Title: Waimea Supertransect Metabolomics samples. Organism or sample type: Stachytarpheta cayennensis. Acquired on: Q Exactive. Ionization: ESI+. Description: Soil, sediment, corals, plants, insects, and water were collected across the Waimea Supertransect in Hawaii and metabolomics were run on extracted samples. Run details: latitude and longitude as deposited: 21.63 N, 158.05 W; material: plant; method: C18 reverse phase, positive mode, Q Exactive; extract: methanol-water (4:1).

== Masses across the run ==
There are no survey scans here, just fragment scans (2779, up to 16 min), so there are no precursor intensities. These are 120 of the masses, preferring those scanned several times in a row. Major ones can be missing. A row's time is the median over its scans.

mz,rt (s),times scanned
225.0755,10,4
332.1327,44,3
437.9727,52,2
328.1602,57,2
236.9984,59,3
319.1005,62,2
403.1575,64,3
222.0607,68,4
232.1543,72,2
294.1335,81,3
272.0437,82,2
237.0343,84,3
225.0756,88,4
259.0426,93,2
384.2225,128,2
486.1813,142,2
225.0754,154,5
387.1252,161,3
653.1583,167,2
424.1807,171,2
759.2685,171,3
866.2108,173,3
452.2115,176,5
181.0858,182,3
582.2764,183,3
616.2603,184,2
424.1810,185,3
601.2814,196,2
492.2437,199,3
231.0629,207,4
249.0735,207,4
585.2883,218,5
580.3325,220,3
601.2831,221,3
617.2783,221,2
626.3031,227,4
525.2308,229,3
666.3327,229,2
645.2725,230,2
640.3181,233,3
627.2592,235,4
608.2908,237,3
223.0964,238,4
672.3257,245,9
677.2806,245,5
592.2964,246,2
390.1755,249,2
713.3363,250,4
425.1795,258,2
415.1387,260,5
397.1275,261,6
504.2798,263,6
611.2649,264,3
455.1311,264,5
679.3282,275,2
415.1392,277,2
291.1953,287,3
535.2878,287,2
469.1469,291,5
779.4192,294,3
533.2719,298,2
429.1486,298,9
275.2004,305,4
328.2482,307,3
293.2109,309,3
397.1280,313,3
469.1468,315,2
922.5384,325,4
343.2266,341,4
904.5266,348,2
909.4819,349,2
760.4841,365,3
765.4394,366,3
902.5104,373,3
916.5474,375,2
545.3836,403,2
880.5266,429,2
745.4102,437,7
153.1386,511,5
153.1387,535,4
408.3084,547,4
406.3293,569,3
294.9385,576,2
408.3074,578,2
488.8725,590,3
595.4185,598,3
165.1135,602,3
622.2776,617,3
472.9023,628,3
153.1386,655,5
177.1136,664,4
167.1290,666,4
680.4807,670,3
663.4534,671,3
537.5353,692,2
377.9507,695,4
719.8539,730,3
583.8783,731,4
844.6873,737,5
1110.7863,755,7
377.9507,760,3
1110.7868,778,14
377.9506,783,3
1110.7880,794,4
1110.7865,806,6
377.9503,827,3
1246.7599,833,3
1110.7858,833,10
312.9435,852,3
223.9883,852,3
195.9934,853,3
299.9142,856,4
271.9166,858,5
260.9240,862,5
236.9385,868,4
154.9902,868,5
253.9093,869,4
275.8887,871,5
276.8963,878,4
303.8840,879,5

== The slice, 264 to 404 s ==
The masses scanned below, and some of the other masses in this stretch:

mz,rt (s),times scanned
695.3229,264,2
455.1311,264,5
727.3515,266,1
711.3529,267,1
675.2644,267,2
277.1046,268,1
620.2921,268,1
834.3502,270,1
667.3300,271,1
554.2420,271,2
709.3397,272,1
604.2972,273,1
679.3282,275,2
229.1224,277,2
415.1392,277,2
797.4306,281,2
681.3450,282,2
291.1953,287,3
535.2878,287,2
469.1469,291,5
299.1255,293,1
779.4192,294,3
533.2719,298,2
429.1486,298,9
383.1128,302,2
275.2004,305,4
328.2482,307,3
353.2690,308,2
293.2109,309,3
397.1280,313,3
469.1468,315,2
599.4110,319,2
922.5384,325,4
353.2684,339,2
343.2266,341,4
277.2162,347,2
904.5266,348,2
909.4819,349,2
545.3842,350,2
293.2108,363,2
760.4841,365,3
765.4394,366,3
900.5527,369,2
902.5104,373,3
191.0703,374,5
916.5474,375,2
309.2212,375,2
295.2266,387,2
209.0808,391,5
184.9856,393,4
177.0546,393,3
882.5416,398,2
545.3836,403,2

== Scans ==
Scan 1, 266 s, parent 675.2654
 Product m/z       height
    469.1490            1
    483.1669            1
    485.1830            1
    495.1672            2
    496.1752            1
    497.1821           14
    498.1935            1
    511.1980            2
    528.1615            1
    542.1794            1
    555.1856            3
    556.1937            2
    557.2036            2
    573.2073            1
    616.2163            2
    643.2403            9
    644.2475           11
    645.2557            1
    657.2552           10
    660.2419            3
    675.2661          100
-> Best ion formula, uncertain: C35H39N4O10+. A better scan would help confirm this. Confidence 0.72.
Peaks: 675.2661 = C35H39N4O10+ precursor; 660.2419 = C34H36N4O10+•; 657.2552 = C35H37N4O9+; 645.2557 = C34H37N4O9+; 644.2475 = C34H36N4O9+•; 643.2403 = C34H35N4O9+; 616.2163 = C32H32N4O9+•; 557.2036 = C30H29N4O7+; 556.1937 = C27H30N3O10+; 555.1856 = C27H29N3O10+•; 542.1794 = C26H28N3O10+; 528.1615 = C25H26N3O10+; 498.1935 = C30H28NO6+; 496.1752 = C30H26NO6+

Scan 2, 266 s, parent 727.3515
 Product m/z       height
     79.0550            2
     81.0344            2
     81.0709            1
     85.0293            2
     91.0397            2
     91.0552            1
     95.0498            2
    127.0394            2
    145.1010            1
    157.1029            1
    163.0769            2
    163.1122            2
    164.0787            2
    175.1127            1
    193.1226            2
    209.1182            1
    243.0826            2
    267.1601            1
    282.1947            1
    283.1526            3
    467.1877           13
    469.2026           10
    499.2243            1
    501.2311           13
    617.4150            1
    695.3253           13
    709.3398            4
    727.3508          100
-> Neutral losses: CH4O to 695.3253. Small ions: 163.1122 C11H15O+, 145.1010 C11H13+, 127.0394 C6H7O3+, 95.0498 C6H7O+.

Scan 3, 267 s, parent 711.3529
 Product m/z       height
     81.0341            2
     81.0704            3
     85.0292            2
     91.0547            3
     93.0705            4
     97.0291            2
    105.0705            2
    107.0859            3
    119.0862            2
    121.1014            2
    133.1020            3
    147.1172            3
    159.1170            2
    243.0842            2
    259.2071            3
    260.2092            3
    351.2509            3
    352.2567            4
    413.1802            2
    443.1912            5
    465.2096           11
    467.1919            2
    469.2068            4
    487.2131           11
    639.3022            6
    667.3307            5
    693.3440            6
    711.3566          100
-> Neutral losses: H2O to 693.3440. Small ions: 159.1170 C12H15+, 147.1172 C11H15+, 121.1014 C9H13+, 119.0862 C9H11+, 107.0859 C8H11+, 105.0705 C8H9+, 97.0291 C5H5O2+, 93.0705 C7H9+, 91.0547 C7H7+, 81.0704 C6H9+, 81.0341 C5H5O+. Commonly read as 91.0547 (benzyl or tropylium), though other structures fit.

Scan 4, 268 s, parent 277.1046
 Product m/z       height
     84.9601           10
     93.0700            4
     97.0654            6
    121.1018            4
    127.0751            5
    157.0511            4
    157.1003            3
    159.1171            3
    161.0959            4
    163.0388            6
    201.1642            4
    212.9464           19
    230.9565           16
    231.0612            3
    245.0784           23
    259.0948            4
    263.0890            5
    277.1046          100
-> Best ion formula, uncertain: C13H18NaO5+. Confidence 0.80.
Peaks: 277.1046 = C13H18NaO5+ precursor; 263.0890 = C12H16NaO5+; 259.0948 = C13H16NaO4+; 245.0784 = C12H14NaO4+; 163.0388 = C9H7O3+; 161.0959 = C11H13O+; 159.1171 = C12H15+; 127.0751 = C7H11O2+; 121.1018 = C9H13+; 97.0654 = C6H9O+; 93.0700 = C7H9+

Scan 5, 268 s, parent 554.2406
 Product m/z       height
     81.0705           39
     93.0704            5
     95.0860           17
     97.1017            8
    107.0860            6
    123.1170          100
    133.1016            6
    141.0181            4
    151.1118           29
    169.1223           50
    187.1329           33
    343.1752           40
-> Small ions: 169.1223 C10H17O2+, 151.1118 C10H15O+, 133.1016 C10H13+, 123.1170 C9H15+, 107.0860 C8H11+, 97.1017 C7H13+, 95.0860 C7H11+, 93.0704 C7H9+, 81.0705 C6H9+. Candidate ion formulas, none certain: C27H40NO9S+, score 0.28.

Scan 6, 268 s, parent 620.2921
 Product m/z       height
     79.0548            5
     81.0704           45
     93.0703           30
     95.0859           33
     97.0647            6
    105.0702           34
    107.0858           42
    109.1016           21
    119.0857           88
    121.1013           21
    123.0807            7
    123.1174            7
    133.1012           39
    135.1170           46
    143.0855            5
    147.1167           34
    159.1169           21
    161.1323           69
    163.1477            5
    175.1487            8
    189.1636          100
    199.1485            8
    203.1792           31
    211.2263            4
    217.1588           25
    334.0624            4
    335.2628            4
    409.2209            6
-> Likely formula C28H42O14 ([M+NH4]+, ion C28H46NO14+). Confidence 0.85.
Peaks: 334.0624 = C8H16NO13+; 217.1588 = C15H21O+; 203.1792 = C15H23+; 199.1485 = C15H19+; 189.1636 = C14H21+; 175.1487 = C13H19+; 163.1477 = C12H19+; 161.1323 = C12H17+; 159.1169 = C12H15+; 147.1167 = C11H15+; 143.0855 = C11H11+; 135.1170 = C10H15+; 133.1012 = C10H13+; 123.1174 = C9H15+; 123.0807 = C8H11O+; 121.1013 = C9H13+; 119.0857 = C9H11+; 109.1016 = C8H13+; 107.0858 = C8H11+; 105.0702 = C8H9+; 97.0647 = C6H9O+; 95.0859 = C7H11+; 93.0703 = C7H9+; 81.0704 = C6H9+; 79.0548 = C6H7+

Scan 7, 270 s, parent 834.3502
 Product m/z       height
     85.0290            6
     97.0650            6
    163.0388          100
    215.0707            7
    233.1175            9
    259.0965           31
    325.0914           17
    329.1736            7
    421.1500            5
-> Best ion formula, uncertain: C41H56NO17+. Confidence 0.66.
Peaks: 421.1500 = C21H25O9+; 325.0914 = C15H17O8+; 259.0965 = C15H15O4+; 233.1175 = C14H17O3+; 215.0707 = C13H11O3+; 163.0388 = C9H7O3+; 97.0650 = C6H9O+; 85.0290 = C4H5O2+

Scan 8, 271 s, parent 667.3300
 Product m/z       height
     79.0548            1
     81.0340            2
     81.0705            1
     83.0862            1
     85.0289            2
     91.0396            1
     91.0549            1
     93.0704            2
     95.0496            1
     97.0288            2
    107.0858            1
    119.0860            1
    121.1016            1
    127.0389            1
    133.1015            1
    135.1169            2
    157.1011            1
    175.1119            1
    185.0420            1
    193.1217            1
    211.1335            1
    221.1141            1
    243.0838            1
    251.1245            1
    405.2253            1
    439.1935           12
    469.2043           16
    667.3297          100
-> Likely formula C32H52O13 ([M+Na]+, ion C32H52NaO13+). Confidence 0.80.
Peaks: 667.3297 = C32H52NaO13+ precursor; 469.2043 = C21H34NaO10+; 439.1935 = C20H32NaO9+; 405.2253 = C21H34NaO6+; 243.0838 = C9H16NaO6+; 211.1335 = C12H19O3+; 193.1217 = C12H17O2+; 185.0420 = C6H10NaO5+; 175.1119 = C12H15O+; 157.1011 = C12H13+; 135.1169 = C10H15+; 133.1015 = C10H13+; 127.0389 = C6H7O3+; 121.1016 = C9H13+; 119.0860 = C9H11+; 107.0858 = C8H11+; 97.0288 = C5H5O2+; 95.0496 = C6H7O+; 93.0704 = C7H9+; 91.0549 = C7H7+; 91.0396 = C3H7O3+; 85.0289 = C4H5O2+; 83.0862 = C6H11+; 81.0705 = C6H9+; 81.0340 = C5H5O+; 79.0548 = C6H7+

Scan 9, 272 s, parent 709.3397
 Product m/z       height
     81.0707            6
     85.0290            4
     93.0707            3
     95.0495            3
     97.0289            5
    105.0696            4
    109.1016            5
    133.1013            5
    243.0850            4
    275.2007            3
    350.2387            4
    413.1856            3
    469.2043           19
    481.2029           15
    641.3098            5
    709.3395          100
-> Small ions: 133.1013 C10H13+, 109.1016 C8H13+, 105.0696 C8H9+, 97.0289 C5H5O2+, 95.0495 C6H7O+, 85.0290 C4H5O2+.

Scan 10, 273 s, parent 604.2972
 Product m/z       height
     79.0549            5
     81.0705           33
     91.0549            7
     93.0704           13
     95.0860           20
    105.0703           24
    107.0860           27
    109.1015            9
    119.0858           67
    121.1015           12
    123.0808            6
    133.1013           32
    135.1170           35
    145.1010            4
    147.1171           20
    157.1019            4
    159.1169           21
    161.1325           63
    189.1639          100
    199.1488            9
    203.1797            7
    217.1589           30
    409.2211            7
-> Best ion formula, uncertain: C28H46NO13+. Another ion of the same compound would help confirm this. Confidence 0.61.
Peaks: 217.1589 = C15H21O+; 203.1797 = C15H23+; 199.1488 = C15H19+; 189.1639 = C14H21+; 161.1325 = C12H17+; 159.1169 = C12H15+; 157.1019 = C12H13+; 147.1171 = C11H15+; 145.1010 = C11H13+; 135.1170 = C10H15+; 133.1013 = C10H13+; 123.0808 = C8H11O+; 121.1015 = C9H13+; 119.0858 = C9H11+; 109.1015 = C8H13+; 107.0860 = C8H11+; 105.0703 = C8H9+; 95.0860 = C7H11+; 93.0704 = C7H9+; 91.0549 = C7H7+; 81.0705 = C6H9+; 79.0549 = C6H7+

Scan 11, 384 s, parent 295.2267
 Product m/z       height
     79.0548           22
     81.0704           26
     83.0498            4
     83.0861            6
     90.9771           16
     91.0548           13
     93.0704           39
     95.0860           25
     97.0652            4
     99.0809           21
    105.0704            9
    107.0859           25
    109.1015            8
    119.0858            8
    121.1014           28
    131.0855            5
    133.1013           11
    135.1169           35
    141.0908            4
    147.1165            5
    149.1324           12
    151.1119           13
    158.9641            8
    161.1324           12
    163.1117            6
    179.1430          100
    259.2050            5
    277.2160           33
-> Likely formula C18H30O3 ([M+H]+, ion C18H31O3+). Confidence 0.93.
Peaks: 277.2160 = C18H29O2+; 179.1430 = C12H19O+; 163.1117 = C11H15O+; 161.1324 = C12H17+; 151.1119 = C10H15O+; 149.1324 = C11H17+; 147.1165 = C11H15+; 141.0908 = C8H13O2+; 135.1169 = C10H15+; 133.1013 = C10H13+; 131.0855 = C10H11+; 121.1014 = C9H13+; 119.0858 = C9H11+; 109.1015 = C8H13+; 107.0859 = C8H11+; 105.0704 = C8H9+; 99.0809 = C6H11O+; 97.0652 = C6H9O+; 95.0860 = C7H11+; 93.0704 = C7H9+; 91.0548 = C7H7+; 83.0861 = C6H11+; 83.0498 = C5H7O+; 81.0704 = C6H9+; 79.0548 = C6H7+

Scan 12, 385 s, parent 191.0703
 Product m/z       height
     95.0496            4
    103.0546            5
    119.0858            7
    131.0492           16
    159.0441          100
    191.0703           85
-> Level 3: related to the [M+H-H2O]+ ion of Sinapyl alcohol, COc1cc(C=CCO)cc(OC)c1O, with -H2 (-2.0157 Da). (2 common, 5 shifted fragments) Ion formula C11H11O3+. Treat the relationship as a lead only.
Peaks: 191.0703 = C11H11O3+ precursor; 159.0441 = C10H7O2+; 131.0492 = C9H7O+; 119.0858 = C9H11+; 103.0546 = C8H7+; 95.0496 = C6H7O+

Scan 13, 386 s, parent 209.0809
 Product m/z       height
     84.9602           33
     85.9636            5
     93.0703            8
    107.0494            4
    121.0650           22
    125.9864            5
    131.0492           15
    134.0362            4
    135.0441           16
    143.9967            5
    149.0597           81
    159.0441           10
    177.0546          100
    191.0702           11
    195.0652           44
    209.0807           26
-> Ion formula C11H13O4+; adduct and structure open. Confidence 1.00.
Peaks: 209.0807 = C11H13O4+ precursor; 195.0652 = C10H11O4+; 191.0702 = C11H11O3+; 177.0546 = C10H9O3+; 159.0441 = C10H7O2+; 149.0597 = C9H9O2+; 135.0441 = C8H7O2+; 131.0492 = C9H7O+; 121.0650 = C8H9O+; 107.0494 = C7H7O+; 93.0703 = C7H9+

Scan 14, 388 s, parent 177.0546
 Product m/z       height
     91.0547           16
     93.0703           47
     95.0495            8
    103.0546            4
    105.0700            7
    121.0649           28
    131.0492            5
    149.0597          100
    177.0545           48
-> Ion formula C10H9O3+; adduct and structure open. Confidence 1.00. Class: Benzofurans.
Peaks: 177.0545 = C10H9O3+ precursor; 149.0597 = C9H9O2+; 131.0492 = C9H7O+; 121.0649 = C8H9O+; 105.0700 = C8H9+; 103.0546 = C8H7+; 95.0495 = C6H7O+; 93.0703 = C7H9+; 91.0547 = C7H7+

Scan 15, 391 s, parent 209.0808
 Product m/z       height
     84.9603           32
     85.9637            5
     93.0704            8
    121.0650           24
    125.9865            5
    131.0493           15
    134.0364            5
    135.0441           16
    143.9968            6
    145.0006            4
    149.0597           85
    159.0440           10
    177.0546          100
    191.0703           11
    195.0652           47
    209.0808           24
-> Ion formula C11H13O4+; adduct and structure open. Confidence 1.00.
Peaks: 209.0808 = C11H13O4+ precursor; 195.0652 = C10H11O4+; 191.0703 = C11H11O3+; 177.0546 = C10H9O3+; 159.0440 = C10H7O2+; 149.0597 = C9H9O2+; 135.0441 = C8H7O2+; 131.0493 = C9H7O+; 121.0650 = C8H9O+; 93.0704 = C7H9+

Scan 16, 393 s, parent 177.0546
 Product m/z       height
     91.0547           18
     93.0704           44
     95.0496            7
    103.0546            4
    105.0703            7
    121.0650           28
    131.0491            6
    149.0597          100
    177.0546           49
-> Ion formula C10H9O3+; adduct and structure open. Confidence 1.00.
Peaks: 177.0546 = C10H9O3+ precursor; 149.0597 = C9H9O2+; 131.0491 = C9H7O+; 121.0650 = C8H9O+; 105.0703 = C8H9+; 103.0546 = C8H7+; 95.0496 = C6H7O+; 93.0704 = C7H9+; 91.0547 = C7H7+

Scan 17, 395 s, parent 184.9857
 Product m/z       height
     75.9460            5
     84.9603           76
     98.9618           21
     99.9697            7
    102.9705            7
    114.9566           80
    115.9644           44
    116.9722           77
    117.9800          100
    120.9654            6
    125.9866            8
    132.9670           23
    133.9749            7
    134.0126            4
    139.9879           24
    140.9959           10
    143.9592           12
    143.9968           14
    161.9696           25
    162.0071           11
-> Reads as inorganic or metal-containing ion. Confidence 0.80.

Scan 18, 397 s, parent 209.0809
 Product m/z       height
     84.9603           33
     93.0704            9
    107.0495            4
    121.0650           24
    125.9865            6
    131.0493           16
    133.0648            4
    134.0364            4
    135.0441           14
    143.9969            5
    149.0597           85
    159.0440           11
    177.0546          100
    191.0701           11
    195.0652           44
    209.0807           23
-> Ion formula C11H13O4+; adduct and structure open. Confidence 1.00.
Peaks: 209.0807 = C11H13O4+ precursor; 195.0652 = C10H11O4+; 191.0701 = C11H11O3+; 177.0546 = C10H9O3+; 159.0440 = C10H7O2+; 149.0597 = C9H9O2+; 135.0441 = C8H7O2+; 133.0648 = C9H9O+; 131.0493 = C9H7O+; 121.0650 = C8H9O+; 107.0495 = C7H7O+; 93.0704 = C7H9+

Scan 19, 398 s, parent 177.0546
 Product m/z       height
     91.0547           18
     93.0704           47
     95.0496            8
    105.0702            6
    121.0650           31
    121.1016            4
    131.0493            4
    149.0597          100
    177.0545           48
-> Ion formula C10H9O3+; adduct and structure open. Confidence 1.00. Class: Benzofurans.
Peaks: 177.0545 = C10H9O3+ precursor; 149.0597 = C9H9O2+; 131.0493 = C9H7O+; 121.0650 = C8H9O+; 105.0702 = C8H9+; 95.0496 = C6H7O+; 93.0704 = C7H9+; 91.0547 = C7H7+

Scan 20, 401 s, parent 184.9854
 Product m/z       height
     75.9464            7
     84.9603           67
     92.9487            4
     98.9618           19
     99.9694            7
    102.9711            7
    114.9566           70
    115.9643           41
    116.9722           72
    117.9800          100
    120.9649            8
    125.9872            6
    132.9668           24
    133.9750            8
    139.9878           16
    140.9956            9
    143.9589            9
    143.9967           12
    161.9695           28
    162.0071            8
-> Reads as inorganic or metal-containing ion. Confidence 0.80.

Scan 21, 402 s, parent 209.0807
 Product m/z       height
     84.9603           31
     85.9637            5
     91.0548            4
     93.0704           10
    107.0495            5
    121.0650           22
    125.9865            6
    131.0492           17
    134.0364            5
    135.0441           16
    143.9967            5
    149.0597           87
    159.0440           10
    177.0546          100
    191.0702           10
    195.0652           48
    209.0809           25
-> Ion formula C11H13O4+; adduct and structure open. Confidence 1.00.
Peaks: 209.0809 = C11H13O4+ precursor; 195.0652 = C10H11O4+; 191.0702 = C11H11O3+; 177.0546 = C10H9O3+; 159.0440 = C10H7O2+; 149.0597 = C9H9O2+; 135.0441 = C8H7O2+; 131.0492 = C9H7O+; 121.0650 = C8H9O+; 107.0495 = C7H7O+; 93.0704 = C7H9+; 91.0548 = C7H7+

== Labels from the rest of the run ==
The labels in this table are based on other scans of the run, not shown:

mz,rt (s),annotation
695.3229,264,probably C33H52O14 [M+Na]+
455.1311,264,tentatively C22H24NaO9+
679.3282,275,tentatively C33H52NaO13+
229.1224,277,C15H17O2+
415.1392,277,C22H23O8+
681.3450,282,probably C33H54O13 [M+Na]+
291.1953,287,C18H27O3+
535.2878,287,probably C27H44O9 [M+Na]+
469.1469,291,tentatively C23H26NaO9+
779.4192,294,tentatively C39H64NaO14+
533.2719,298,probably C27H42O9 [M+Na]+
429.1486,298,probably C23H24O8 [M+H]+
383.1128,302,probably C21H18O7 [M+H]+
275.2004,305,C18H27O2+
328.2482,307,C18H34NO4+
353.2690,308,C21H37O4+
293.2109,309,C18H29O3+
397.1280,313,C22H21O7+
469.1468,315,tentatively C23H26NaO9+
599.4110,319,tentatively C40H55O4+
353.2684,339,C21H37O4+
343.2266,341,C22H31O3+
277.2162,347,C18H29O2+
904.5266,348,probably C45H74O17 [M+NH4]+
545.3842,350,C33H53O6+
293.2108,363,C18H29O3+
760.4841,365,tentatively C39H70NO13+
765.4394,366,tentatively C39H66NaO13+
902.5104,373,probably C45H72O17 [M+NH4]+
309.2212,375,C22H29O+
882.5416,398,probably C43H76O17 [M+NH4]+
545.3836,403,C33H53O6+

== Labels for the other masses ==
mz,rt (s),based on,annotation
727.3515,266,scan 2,no label
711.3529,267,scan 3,no label
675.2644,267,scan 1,tentatively C35H39N4O10+
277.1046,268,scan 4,tentatively C13H18NaO5+
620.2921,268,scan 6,probably C28H42O14 [M+NH4]+
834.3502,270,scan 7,tentatively C41H56NO17+
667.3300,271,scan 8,probably C32H52O13 [M+Na]+
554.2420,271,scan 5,no label
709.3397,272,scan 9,no label
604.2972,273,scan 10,tentatively C28H46NO13+
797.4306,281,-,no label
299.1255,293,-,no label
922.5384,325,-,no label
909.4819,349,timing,probably [M+Na]+ of the molecule that gives 904.5266 (C45H74O17)
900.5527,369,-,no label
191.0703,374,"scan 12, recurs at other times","C11H11O3+ (perhaps background, or a peak's tail)"
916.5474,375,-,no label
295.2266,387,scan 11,probably C18H30O3 [M+H]+
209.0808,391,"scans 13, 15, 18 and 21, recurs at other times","C11H13O4+ (perhaps background, or a peak's tail)"
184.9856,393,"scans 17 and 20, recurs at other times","probably an inorganic or metal-containing ion (perhaps background, or a peak's tail)"
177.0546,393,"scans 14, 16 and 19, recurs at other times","C10H9O3+ (perhaps background, or a peak's tail)"

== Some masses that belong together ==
- At 348 s, 2 masses probably come from one molecule, C45H74O17: 904.5266 [M+NH4]+ and 909.4819 [M+Na]+.